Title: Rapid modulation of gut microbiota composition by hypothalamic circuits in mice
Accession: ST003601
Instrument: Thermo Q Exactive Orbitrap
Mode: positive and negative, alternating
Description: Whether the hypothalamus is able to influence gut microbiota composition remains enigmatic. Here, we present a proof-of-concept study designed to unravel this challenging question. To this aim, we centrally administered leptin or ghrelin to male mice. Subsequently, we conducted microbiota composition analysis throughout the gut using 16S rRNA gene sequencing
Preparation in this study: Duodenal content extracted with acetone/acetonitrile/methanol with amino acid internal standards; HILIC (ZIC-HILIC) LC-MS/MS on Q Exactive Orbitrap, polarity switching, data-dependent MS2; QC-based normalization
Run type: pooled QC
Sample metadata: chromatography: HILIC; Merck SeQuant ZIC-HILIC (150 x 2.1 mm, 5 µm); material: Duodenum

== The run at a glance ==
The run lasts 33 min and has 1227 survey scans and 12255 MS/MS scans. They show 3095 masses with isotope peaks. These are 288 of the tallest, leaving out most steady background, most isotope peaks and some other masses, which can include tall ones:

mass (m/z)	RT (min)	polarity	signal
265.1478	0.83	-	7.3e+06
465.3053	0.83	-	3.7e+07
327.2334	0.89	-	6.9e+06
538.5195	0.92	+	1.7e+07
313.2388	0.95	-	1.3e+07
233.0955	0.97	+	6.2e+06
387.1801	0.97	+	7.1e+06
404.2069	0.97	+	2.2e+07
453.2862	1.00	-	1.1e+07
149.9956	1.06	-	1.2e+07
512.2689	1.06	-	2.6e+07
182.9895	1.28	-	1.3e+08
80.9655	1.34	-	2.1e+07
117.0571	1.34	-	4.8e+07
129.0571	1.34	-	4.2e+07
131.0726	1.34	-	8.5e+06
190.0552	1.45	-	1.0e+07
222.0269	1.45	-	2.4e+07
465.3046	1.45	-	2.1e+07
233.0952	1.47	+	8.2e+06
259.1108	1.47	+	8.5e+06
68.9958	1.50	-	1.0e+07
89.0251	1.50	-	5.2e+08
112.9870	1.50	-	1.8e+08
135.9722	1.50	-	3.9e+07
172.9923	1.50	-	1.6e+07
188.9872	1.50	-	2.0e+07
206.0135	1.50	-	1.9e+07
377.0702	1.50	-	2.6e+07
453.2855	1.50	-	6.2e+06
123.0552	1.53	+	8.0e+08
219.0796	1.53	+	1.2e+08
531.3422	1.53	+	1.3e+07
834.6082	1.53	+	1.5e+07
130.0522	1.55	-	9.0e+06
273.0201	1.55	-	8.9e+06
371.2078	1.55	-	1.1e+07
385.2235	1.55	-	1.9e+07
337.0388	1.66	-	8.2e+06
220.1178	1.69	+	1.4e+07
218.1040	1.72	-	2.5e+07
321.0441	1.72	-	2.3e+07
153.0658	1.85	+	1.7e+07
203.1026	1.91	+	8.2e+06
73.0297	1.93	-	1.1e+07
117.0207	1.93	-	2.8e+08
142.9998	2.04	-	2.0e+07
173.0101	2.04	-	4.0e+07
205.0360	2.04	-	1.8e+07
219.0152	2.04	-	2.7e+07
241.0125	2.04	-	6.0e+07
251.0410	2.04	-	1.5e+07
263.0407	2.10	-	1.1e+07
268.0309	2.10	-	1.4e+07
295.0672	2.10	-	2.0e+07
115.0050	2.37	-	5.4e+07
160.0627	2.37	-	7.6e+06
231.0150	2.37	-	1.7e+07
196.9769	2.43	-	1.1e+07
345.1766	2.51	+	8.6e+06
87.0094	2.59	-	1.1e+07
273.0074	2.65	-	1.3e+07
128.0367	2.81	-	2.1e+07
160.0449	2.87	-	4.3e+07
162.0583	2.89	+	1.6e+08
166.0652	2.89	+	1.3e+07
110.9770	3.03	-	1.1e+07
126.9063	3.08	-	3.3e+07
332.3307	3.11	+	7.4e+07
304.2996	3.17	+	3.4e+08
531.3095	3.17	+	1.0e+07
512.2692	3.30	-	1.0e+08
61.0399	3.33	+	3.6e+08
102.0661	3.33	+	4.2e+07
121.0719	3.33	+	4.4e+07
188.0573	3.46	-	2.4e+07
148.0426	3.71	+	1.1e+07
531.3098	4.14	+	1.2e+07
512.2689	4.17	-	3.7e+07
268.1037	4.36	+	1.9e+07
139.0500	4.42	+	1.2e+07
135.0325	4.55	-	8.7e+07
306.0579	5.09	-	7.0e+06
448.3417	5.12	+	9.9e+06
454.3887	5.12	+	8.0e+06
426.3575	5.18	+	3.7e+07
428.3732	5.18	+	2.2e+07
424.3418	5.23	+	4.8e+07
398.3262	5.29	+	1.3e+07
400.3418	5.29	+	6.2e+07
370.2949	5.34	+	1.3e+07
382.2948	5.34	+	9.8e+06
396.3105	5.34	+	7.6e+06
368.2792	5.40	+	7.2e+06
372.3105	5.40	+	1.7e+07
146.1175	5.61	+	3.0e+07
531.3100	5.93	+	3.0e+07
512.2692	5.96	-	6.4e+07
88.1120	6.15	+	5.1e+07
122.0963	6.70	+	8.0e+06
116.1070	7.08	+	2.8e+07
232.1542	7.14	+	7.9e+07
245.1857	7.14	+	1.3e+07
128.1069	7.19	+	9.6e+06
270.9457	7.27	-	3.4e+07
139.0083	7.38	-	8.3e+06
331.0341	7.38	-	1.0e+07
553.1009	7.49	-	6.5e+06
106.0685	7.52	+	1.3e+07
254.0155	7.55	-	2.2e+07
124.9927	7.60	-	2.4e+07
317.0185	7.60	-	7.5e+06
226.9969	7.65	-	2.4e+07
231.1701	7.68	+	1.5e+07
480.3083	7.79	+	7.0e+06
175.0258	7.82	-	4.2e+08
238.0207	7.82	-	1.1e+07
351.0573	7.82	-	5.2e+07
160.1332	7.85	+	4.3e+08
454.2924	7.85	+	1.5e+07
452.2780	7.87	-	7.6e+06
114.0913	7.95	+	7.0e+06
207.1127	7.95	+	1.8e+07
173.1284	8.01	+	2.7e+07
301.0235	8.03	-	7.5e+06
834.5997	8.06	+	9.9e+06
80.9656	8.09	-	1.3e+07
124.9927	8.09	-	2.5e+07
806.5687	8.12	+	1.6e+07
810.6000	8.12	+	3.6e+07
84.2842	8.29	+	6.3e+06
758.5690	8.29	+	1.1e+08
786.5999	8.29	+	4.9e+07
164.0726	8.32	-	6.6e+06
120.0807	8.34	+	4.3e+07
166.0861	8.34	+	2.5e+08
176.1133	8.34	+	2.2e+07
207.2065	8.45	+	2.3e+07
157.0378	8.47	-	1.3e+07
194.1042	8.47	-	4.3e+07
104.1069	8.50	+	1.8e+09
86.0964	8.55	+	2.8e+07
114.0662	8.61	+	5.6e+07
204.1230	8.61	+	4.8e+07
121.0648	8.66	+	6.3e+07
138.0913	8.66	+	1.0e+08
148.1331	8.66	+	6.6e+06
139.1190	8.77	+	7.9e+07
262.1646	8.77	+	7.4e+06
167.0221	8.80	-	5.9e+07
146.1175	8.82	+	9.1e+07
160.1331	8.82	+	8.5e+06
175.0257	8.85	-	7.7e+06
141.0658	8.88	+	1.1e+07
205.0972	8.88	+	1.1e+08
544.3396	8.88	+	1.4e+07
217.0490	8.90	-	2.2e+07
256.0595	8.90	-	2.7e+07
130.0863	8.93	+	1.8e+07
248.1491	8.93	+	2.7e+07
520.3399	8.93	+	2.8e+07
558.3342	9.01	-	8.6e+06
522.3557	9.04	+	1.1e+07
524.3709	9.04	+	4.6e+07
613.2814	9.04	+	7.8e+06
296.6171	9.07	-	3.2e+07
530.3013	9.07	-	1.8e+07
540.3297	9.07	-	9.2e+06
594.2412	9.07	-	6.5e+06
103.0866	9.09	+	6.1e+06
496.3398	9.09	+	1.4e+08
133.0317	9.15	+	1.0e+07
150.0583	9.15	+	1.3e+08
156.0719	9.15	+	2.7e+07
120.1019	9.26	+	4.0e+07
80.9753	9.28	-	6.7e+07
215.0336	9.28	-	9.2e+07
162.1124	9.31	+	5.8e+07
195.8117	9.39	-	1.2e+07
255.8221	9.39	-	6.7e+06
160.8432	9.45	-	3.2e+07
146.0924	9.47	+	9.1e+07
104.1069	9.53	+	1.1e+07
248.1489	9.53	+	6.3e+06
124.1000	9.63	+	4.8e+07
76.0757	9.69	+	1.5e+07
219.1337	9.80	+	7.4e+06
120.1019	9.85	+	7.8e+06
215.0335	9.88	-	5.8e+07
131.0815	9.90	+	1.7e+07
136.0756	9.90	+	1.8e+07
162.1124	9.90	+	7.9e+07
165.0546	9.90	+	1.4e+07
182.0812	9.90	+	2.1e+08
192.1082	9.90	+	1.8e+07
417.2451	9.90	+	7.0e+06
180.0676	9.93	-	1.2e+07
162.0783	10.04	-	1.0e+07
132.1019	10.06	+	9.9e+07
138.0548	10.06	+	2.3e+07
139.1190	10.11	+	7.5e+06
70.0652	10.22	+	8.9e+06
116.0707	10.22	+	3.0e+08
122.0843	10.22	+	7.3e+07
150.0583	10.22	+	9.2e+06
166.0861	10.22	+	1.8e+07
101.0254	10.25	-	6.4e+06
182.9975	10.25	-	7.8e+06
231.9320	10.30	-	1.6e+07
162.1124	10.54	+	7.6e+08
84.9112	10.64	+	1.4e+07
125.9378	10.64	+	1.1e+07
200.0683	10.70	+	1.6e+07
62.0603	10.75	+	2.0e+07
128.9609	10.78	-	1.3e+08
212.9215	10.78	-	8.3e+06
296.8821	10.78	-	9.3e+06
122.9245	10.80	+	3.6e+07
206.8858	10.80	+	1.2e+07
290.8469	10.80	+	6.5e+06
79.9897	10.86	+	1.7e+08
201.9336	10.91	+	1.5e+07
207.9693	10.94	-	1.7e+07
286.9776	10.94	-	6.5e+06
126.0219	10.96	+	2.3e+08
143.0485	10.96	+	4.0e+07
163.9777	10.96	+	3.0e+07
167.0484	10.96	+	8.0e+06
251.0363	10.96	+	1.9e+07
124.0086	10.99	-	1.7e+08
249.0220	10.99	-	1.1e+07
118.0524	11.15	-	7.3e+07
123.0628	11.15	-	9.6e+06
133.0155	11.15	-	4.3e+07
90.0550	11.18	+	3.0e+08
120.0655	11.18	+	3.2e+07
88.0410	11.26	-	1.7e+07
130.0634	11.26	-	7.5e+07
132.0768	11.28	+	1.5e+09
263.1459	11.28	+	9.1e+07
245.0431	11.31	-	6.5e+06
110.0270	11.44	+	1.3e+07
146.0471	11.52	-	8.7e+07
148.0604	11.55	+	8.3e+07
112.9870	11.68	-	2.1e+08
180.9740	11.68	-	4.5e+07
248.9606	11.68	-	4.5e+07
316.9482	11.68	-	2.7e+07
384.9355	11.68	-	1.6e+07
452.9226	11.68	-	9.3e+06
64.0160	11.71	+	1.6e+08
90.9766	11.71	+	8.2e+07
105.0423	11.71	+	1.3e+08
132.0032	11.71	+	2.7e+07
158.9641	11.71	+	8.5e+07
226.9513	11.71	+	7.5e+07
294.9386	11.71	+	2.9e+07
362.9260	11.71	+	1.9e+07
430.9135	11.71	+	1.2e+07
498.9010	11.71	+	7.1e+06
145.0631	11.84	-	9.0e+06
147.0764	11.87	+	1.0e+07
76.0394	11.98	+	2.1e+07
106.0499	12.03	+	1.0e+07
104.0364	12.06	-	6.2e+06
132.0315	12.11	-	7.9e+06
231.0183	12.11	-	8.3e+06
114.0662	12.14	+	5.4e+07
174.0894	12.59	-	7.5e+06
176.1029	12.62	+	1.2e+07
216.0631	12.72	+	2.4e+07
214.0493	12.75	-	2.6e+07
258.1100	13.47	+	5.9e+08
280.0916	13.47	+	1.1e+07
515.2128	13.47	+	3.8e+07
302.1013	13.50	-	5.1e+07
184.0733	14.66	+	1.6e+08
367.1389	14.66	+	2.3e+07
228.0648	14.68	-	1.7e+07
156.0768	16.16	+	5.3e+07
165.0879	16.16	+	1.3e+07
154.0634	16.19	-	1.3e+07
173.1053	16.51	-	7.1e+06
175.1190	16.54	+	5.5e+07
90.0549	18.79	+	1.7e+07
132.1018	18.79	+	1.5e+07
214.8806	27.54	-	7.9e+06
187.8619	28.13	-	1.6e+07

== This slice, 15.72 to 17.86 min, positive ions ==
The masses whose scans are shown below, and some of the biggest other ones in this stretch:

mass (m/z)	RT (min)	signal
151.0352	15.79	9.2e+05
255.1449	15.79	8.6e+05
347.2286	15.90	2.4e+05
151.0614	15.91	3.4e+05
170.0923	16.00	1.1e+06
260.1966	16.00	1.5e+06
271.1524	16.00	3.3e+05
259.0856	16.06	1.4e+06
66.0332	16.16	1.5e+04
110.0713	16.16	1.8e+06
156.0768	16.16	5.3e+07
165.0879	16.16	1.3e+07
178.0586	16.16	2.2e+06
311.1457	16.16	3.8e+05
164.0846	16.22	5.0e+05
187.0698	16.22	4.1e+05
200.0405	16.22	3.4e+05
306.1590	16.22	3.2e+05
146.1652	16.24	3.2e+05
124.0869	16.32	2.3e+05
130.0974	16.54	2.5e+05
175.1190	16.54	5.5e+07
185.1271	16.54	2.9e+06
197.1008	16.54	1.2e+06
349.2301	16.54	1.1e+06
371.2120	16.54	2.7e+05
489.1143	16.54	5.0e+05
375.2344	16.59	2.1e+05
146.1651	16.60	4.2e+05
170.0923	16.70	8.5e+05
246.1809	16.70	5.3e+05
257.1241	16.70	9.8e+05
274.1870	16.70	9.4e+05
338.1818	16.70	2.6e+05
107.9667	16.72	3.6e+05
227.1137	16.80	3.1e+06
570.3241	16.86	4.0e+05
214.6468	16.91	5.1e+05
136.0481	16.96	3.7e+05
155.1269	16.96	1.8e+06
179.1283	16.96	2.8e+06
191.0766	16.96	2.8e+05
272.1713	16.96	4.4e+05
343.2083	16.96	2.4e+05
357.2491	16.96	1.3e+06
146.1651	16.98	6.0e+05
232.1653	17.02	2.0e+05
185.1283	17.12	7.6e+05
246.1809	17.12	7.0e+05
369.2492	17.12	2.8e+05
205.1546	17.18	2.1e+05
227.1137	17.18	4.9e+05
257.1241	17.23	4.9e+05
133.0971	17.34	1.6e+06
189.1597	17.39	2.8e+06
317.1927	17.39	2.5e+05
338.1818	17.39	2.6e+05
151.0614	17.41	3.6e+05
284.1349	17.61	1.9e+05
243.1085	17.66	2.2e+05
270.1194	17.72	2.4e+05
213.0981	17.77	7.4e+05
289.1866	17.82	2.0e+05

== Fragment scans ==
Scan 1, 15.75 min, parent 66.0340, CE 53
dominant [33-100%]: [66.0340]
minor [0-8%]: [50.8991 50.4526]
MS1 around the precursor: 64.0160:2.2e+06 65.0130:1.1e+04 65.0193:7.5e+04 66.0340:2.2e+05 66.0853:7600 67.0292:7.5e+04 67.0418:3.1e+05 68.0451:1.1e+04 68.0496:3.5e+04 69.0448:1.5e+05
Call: Best ion formula, uncertain: C4H4N+. Another ion of the same compound would help confirm this.

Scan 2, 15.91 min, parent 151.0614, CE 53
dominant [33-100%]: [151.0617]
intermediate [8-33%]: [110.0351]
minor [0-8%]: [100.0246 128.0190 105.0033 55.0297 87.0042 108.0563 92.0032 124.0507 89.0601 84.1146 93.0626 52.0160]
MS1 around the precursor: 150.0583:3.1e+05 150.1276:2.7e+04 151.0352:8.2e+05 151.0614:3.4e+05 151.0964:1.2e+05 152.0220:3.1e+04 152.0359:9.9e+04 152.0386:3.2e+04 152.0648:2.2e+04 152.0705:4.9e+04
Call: Losses from the precursor: HCN to 124.0507, HNCO to 108.0563. Best ion formula, uncertain: C6H7N4O+. The spectrum may be mixed.

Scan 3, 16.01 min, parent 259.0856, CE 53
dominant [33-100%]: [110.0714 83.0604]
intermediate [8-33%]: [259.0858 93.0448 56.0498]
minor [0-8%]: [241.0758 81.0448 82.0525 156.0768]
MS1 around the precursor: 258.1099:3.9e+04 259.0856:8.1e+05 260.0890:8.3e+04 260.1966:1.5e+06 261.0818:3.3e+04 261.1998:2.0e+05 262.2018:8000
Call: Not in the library, but it fragments like Ser-His (NC(CO)C(=O)NC(Cc1cnc[nH]1)C(=O)O) offset by +15.9772 = +S -O. So [M+H]+ of C9H14N4O3S. The link is tentative.

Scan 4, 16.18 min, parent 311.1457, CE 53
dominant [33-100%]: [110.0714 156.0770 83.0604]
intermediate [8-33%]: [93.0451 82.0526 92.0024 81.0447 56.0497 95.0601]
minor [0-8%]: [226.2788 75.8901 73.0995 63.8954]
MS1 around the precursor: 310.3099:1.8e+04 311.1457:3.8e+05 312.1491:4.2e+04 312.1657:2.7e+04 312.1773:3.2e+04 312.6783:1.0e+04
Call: The ion is C12H19N6O4+. Confidence 0.96. Likely class: Carboxylic acids and derivatives.

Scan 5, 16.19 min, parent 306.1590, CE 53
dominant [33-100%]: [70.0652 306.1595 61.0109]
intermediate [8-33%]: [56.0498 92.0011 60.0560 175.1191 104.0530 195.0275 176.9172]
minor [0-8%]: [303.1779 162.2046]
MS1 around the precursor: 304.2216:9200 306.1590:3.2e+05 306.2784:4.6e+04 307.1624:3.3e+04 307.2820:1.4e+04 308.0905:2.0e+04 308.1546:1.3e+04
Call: C11H24N5O3S+; most likely C11H23N5O3S as [M+H]+. No structure assigned. Confidence 0.95. Likely class: Carboxylic acids and derivatives.
Candidates for C11H23N5O3S [M+H]+, with the chance of each:
0.20 methionylarginine, CSCCC(N)C(=O)NC(CCCNC(=N)N)C(=O)O
0.10 Arginylmethionine, CSCCC(NC(=O)C(N)CCCNC(=N)N)C(=O)O
0.70 other

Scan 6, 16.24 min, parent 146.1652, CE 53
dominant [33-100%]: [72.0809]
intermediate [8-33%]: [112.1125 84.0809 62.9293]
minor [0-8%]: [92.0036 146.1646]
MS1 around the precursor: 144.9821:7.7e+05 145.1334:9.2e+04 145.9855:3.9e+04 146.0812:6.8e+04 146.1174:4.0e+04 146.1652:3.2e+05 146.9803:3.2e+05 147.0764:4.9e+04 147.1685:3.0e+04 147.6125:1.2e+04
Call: C7H20N3+; most likely C7H19N3 as [M+H]+. No structure assigned. Confidence 0.97. Likely class: Organonitrogen compounds.
Candidates for C7H19N3 [M+H]+, with the chance of each:
0.13 spermidine, NCCCCNCCCN
0.87 other

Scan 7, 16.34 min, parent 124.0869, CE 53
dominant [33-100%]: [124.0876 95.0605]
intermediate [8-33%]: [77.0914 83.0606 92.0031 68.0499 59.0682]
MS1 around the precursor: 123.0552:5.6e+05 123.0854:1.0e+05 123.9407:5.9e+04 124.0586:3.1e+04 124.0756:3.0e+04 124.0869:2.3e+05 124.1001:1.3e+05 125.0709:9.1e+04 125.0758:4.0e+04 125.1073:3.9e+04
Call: The ion is C6H10N3+. Possibly formed in the source. Confidence 1.00.

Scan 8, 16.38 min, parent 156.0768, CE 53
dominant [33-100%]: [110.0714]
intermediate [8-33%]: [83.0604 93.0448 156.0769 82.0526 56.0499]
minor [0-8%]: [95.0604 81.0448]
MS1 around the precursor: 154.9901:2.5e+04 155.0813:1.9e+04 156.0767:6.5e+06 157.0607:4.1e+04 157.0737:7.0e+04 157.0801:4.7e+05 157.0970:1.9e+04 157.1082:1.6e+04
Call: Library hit: histidine; C6H9N3O2; [M+H]+; NC(Cc1c[nH]cn1)C(=O)O. Compound class: Organic acids and derivatives > Carboxylic acids and derivatives.

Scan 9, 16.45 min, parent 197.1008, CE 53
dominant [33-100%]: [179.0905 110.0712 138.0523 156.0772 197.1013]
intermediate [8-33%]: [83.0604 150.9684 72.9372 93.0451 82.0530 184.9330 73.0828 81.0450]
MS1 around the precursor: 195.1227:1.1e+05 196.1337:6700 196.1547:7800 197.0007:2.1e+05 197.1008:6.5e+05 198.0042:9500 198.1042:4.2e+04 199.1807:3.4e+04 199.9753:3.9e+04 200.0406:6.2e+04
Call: C6H14N4NaO2+; most likely C6H14N4O2 as [M+Na]+. No structure assigned. Confidence 0.96. Likely class: Carboxylic acids and derivatives.
Candidates for C6H14N4O2 [M+Na]+, with the chance of each:
0.47 Arginine, NC(N)=NCCCC(N)C(=O)O
0.53 other

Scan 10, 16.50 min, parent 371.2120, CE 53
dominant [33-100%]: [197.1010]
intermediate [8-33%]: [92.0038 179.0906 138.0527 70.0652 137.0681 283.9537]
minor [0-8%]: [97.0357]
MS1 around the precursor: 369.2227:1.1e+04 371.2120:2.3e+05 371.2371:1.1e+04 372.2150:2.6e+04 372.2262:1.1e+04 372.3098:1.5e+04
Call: Elutes with scan 9, and together they fit one molecule, C6H14N4O2, as [M+Na]+ there and [2M+Na]+ here. The ion is then C12H28N8NaO4+.

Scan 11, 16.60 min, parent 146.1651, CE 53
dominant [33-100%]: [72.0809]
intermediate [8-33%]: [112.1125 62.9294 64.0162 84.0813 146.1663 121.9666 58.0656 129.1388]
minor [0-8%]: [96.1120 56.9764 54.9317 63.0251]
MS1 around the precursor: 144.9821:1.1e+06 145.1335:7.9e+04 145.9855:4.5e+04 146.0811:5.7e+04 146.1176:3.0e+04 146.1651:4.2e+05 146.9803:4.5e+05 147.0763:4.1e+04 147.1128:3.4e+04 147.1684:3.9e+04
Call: Neutral formula C7H19N3 ([M+H]+); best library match spermidine, SMILES NCCCCNCCCN.

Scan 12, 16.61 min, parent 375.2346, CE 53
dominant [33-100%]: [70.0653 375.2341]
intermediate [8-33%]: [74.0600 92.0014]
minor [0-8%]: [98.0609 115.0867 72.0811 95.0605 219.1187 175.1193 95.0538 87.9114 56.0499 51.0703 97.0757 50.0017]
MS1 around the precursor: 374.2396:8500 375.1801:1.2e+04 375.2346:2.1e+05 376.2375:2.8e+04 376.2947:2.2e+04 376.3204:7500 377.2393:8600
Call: C15H31N6O5+; most likely C15H30N6O5 as [M+H]+. No structure assigned. Confidence 0.92.

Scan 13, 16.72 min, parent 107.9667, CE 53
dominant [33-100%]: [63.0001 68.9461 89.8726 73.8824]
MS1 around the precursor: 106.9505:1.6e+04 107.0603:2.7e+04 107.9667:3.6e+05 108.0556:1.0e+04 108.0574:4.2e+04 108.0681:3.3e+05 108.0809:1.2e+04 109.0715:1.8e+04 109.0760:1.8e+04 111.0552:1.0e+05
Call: Likely inorganic or metal-containing ion. Confidence 0.65. The spectrum may be mixed.

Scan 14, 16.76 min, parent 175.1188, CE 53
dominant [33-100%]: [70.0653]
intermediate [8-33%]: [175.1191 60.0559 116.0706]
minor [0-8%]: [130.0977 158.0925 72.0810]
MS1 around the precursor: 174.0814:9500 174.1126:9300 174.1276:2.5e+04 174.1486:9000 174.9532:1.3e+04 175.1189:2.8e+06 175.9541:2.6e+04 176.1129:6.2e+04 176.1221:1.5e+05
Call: This mass peaks at the same time as that of scan 9, and together they fit one molecule, C6H14N4O2, as [M+Na]+ there and [M+H]+ here. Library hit: Arginine; C6H14N4O2; [M+H]+; N=C(N)NCCCC(N)C(=O)O. Isomers are not excluded.

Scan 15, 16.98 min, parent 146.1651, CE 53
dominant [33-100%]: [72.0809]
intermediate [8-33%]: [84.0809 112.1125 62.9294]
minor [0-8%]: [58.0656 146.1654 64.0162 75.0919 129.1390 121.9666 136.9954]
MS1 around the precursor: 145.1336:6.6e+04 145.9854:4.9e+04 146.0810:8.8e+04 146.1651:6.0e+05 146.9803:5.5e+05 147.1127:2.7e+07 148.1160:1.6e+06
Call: Neutral formula C7H19N3 ([M+H]+); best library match spermidine, SMILES NCCCCNCCCN. Compound class: Organic nitrogen compounds > Organonitrogen compounds.

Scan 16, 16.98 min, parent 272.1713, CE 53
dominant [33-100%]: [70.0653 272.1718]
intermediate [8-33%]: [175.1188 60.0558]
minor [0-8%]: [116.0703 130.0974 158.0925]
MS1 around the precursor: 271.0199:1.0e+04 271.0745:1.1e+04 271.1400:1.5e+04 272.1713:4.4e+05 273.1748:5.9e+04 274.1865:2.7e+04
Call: C11H22N5O3+; most likely C11H21N5O3 as [M+H]+. No structure assigned. Confidence 0.97. Likely class: Carboxylic acids and derivatives.
Candidates for C11H21N5O3 [M+H]+, with the chance of each:
0.40 NC(N)=NCCCC(N)C(=O)N1CCCC1C(=O)O
0.07 Prolylarginine, N=C(N)NCCCC(NC(=O)C1CCCN1)C(=O)O
0.53 other

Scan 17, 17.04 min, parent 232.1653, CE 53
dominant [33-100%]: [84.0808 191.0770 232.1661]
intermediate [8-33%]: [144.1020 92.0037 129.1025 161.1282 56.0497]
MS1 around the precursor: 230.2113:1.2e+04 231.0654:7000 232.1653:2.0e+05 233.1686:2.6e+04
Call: C10H22N3O3+; most likely C10H21N3O3 as [M+H]+. No structure assigned. Confidence 0.95. Likely class: Carboxylic acids and derivatives.
Candidates for C10H21N3O3 [M+H]+, with the chance of each:
0.18 COC(=O)C(CCCCN)NC(=O)C(C)N (in silico)
0.82 other

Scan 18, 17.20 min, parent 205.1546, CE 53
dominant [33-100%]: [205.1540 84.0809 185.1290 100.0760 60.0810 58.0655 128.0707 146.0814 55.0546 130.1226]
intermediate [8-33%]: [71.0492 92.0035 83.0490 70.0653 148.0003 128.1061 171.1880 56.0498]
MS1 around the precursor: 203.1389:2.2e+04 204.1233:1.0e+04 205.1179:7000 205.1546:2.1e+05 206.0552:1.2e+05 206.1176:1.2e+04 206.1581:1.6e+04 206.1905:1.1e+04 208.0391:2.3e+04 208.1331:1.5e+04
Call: The ion is C9H21N2O3+. Confidence 0.99.

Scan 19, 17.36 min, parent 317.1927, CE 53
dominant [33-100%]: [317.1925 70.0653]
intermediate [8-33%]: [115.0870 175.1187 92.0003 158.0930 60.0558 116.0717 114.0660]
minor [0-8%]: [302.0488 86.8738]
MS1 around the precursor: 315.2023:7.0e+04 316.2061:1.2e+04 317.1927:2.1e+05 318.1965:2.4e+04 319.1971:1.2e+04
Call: C12H25N6O4+; most likely C12H24N6O4 as [M+H]+. No structure assigned. Confidence 0.97.
Candidates for C12H24N6O4 [M+H]+, with the chance of each:
0.39 alanylalanylarginine, CC(N)C(=O)NC(C)C(=O)NC(CCCN=C(N)N)C(=O)O
0.61 other

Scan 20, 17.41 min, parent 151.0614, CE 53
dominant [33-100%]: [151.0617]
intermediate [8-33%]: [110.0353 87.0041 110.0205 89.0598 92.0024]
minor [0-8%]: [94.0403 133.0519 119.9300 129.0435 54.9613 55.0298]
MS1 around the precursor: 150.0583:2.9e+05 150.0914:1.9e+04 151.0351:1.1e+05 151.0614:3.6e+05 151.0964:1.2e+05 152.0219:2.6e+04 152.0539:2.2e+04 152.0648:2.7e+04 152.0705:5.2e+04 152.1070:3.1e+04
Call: Losses from the precursor: H2O to 133.0519. The ion is C6H7N4O+.

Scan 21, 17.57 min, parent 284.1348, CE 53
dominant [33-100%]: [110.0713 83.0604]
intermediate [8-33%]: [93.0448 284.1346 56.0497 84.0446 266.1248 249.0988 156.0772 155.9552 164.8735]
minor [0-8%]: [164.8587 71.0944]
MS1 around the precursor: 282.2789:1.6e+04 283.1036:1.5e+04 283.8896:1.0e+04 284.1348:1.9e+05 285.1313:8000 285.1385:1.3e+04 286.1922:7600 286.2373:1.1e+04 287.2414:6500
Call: C11H18N5O4+; most likely C11H17N5O4 as [M+H]+. No structure assigned. Confidence 0.97. Likely class: Carboxylic acids and derivatives.
Candidates for C11H17N5O4 [M+H]+, with the chance of each:
0.45 Histidylglutamine, NC(=O)CCC(NC(=O)C(N)Cc1c[nH]cn1)C(=O)O
0.55 other

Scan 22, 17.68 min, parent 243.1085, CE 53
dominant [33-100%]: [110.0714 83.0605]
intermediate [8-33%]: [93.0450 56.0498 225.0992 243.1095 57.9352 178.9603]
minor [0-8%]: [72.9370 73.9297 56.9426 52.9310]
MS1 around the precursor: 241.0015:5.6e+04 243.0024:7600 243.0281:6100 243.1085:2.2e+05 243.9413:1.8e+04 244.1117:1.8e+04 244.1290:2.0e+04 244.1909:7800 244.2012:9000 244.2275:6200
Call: The ion is C9H15N4O4+. Confidence 1.00. Likely class: Carboxylic acids and derivatives.

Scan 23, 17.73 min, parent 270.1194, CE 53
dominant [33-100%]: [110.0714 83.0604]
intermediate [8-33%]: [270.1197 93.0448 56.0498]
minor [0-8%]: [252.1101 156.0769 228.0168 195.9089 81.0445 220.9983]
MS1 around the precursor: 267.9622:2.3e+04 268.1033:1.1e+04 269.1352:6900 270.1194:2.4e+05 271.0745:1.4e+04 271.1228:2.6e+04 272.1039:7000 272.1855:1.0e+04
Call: [M+H]+ of C10H15N5O4; a weak lead is Histidinyl-Asparagine, NC(=O)CC(NC(=O)C(N)Cc1cnc[nH]1)C(=O)O or something close to it. Confidence 0.50. Likely class: Carboxylic acids and derivatives.

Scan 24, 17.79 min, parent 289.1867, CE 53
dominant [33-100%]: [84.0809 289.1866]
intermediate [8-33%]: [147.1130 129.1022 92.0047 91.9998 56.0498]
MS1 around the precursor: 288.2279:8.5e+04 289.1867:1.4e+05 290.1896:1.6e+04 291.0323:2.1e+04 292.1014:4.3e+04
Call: C12H25N4O4+; most likely C12H24N4O4 as [M+H]+. No structure assigned. Confidence 0.94.
Candidates for C12H24N4O4 [M+H]+, with the chance of each:
0.42 alanylalanyllysine, CC(N)C(=O)NC(C)C(=O)NC(CCCCN)C(=O)O
0.58 other

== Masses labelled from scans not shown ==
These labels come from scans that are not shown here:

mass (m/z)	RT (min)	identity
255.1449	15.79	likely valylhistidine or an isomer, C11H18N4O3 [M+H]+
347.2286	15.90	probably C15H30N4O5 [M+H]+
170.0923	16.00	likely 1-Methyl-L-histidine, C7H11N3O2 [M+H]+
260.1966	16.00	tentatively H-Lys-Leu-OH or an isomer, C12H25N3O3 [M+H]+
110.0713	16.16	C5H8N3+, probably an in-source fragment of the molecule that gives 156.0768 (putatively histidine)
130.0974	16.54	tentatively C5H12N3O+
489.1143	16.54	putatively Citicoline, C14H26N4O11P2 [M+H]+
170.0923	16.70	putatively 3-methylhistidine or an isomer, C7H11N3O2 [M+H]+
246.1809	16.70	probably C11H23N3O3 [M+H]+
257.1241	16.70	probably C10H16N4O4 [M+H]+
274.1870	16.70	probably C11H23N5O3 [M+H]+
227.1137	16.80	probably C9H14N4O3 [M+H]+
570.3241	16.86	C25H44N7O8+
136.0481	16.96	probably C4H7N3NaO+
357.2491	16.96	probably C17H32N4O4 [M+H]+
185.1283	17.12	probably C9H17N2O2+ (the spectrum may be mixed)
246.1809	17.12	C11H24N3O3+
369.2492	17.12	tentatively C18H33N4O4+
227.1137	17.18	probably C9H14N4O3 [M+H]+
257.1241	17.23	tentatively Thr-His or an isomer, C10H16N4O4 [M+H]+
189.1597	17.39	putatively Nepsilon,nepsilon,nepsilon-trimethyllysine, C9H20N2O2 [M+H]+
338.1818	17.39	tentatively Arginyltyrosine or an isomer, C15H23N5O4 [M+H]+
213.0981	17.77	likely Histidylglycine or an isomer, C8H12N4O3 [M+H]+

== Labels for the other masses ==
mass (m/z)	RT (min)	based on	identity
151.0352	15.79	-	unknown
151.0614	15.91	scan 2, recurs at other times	tentatively C6H7N4O+ (the spectrum may be mixed) (perhaps background, or a peak's tail)
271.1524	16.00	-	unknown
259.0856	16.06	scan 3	probably C9H14N4O3S [M+H]+
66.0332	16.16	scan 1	tentatively C4H4N+
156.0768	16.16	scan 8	putatively histidine, C6H9N3O2 [M+H]+
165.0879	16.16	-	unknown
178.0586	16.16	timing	probably [M+Na]+ of the molecule that gives 156.0768 (putatively histidine)
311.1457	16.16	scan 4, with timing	probably [2M+H]+ of the molecule that gives 156.0768 (putatively histidine)
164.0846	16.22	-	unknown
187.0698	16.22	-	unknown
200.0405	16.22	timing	probably [M+2Na-H]+ of the molecule that gives 156.0768 (putatively histidine)
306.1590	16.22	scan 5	probably C11H23N5O3S [M+H]+
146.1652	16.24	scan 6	probably C7H19N3 [M+H]+
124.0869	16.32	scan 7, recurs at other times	C6H10N3+ (perhaps background, or a peak's tail)
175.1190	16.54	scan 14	putatively Arginine, C6H14N4O2 [M+H]+
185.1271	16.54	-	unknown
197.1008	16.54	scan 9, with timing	probably [M+Na]+ of the molecule that gives 175.1190 (putatively Arginine)
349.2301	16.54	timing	probably [2M+H]+ of the molecule that gives 175.1190 (putatively Arginine)
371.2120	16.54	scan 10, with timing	probably [2M+Na]+ of the molecule that gives 175.1190 (putatively Arginine)
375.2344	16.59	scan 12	probably C15H30N6O5 [M+H]+
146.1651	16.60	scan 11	putatively spermidine, C7H19N3 [M+H]+
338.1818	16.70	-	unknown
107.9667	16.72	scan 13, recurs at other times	probably an inorganic or metal-containing ion (perhaps background, or a peak's tail)
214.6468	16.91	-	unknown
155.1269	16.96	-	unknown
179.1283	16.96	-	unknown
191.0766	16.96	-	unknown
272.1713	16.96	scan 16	probably C11H21N5O3 [M+H]+
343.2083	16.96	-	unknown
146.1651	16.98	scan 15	putatively spermidine, C7H19N3 [M+H]+
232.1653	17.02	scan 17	probably C10H21N3O3 [M+H]+
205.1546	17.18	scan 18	C9H21N2O3+
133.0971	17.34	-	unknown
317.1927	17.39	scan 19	probably C12H24N6O4 [M+H]+
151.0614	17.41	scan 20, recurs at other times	probably C6H7N4O+ (perhaps background, or a peak's tail)
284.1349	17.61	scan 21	probably C11H17N5O4 [M+H]+
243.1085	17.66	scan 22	C9H15N4O4+
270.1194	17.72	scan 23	tentatively Histidinyl-Asparagine or an isomer, C10H15N5O4 [M+H]+
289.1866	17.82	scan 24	probably C12H24N4O4 [M+H]+

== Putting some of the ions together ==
- At 16.16 min, 5 masses probably come from one molecule, putatively histidine (C6H9N3O2): 156.0768 [M+H]+, 178.0586 [M+Na]+, 200.0405 [M+2Na-H]+, 311.1457 [2M+H]+ and 110.0713 fragment.
- At 16.54 min, 4 masses probably come from one molecule, putatively Arginine (C6H14N4O2): 175.1190 [M+H]+, 197.1008 [M+Na]+, 349.2301 [2M+H]+ and 371.2120 [2M+Na]+.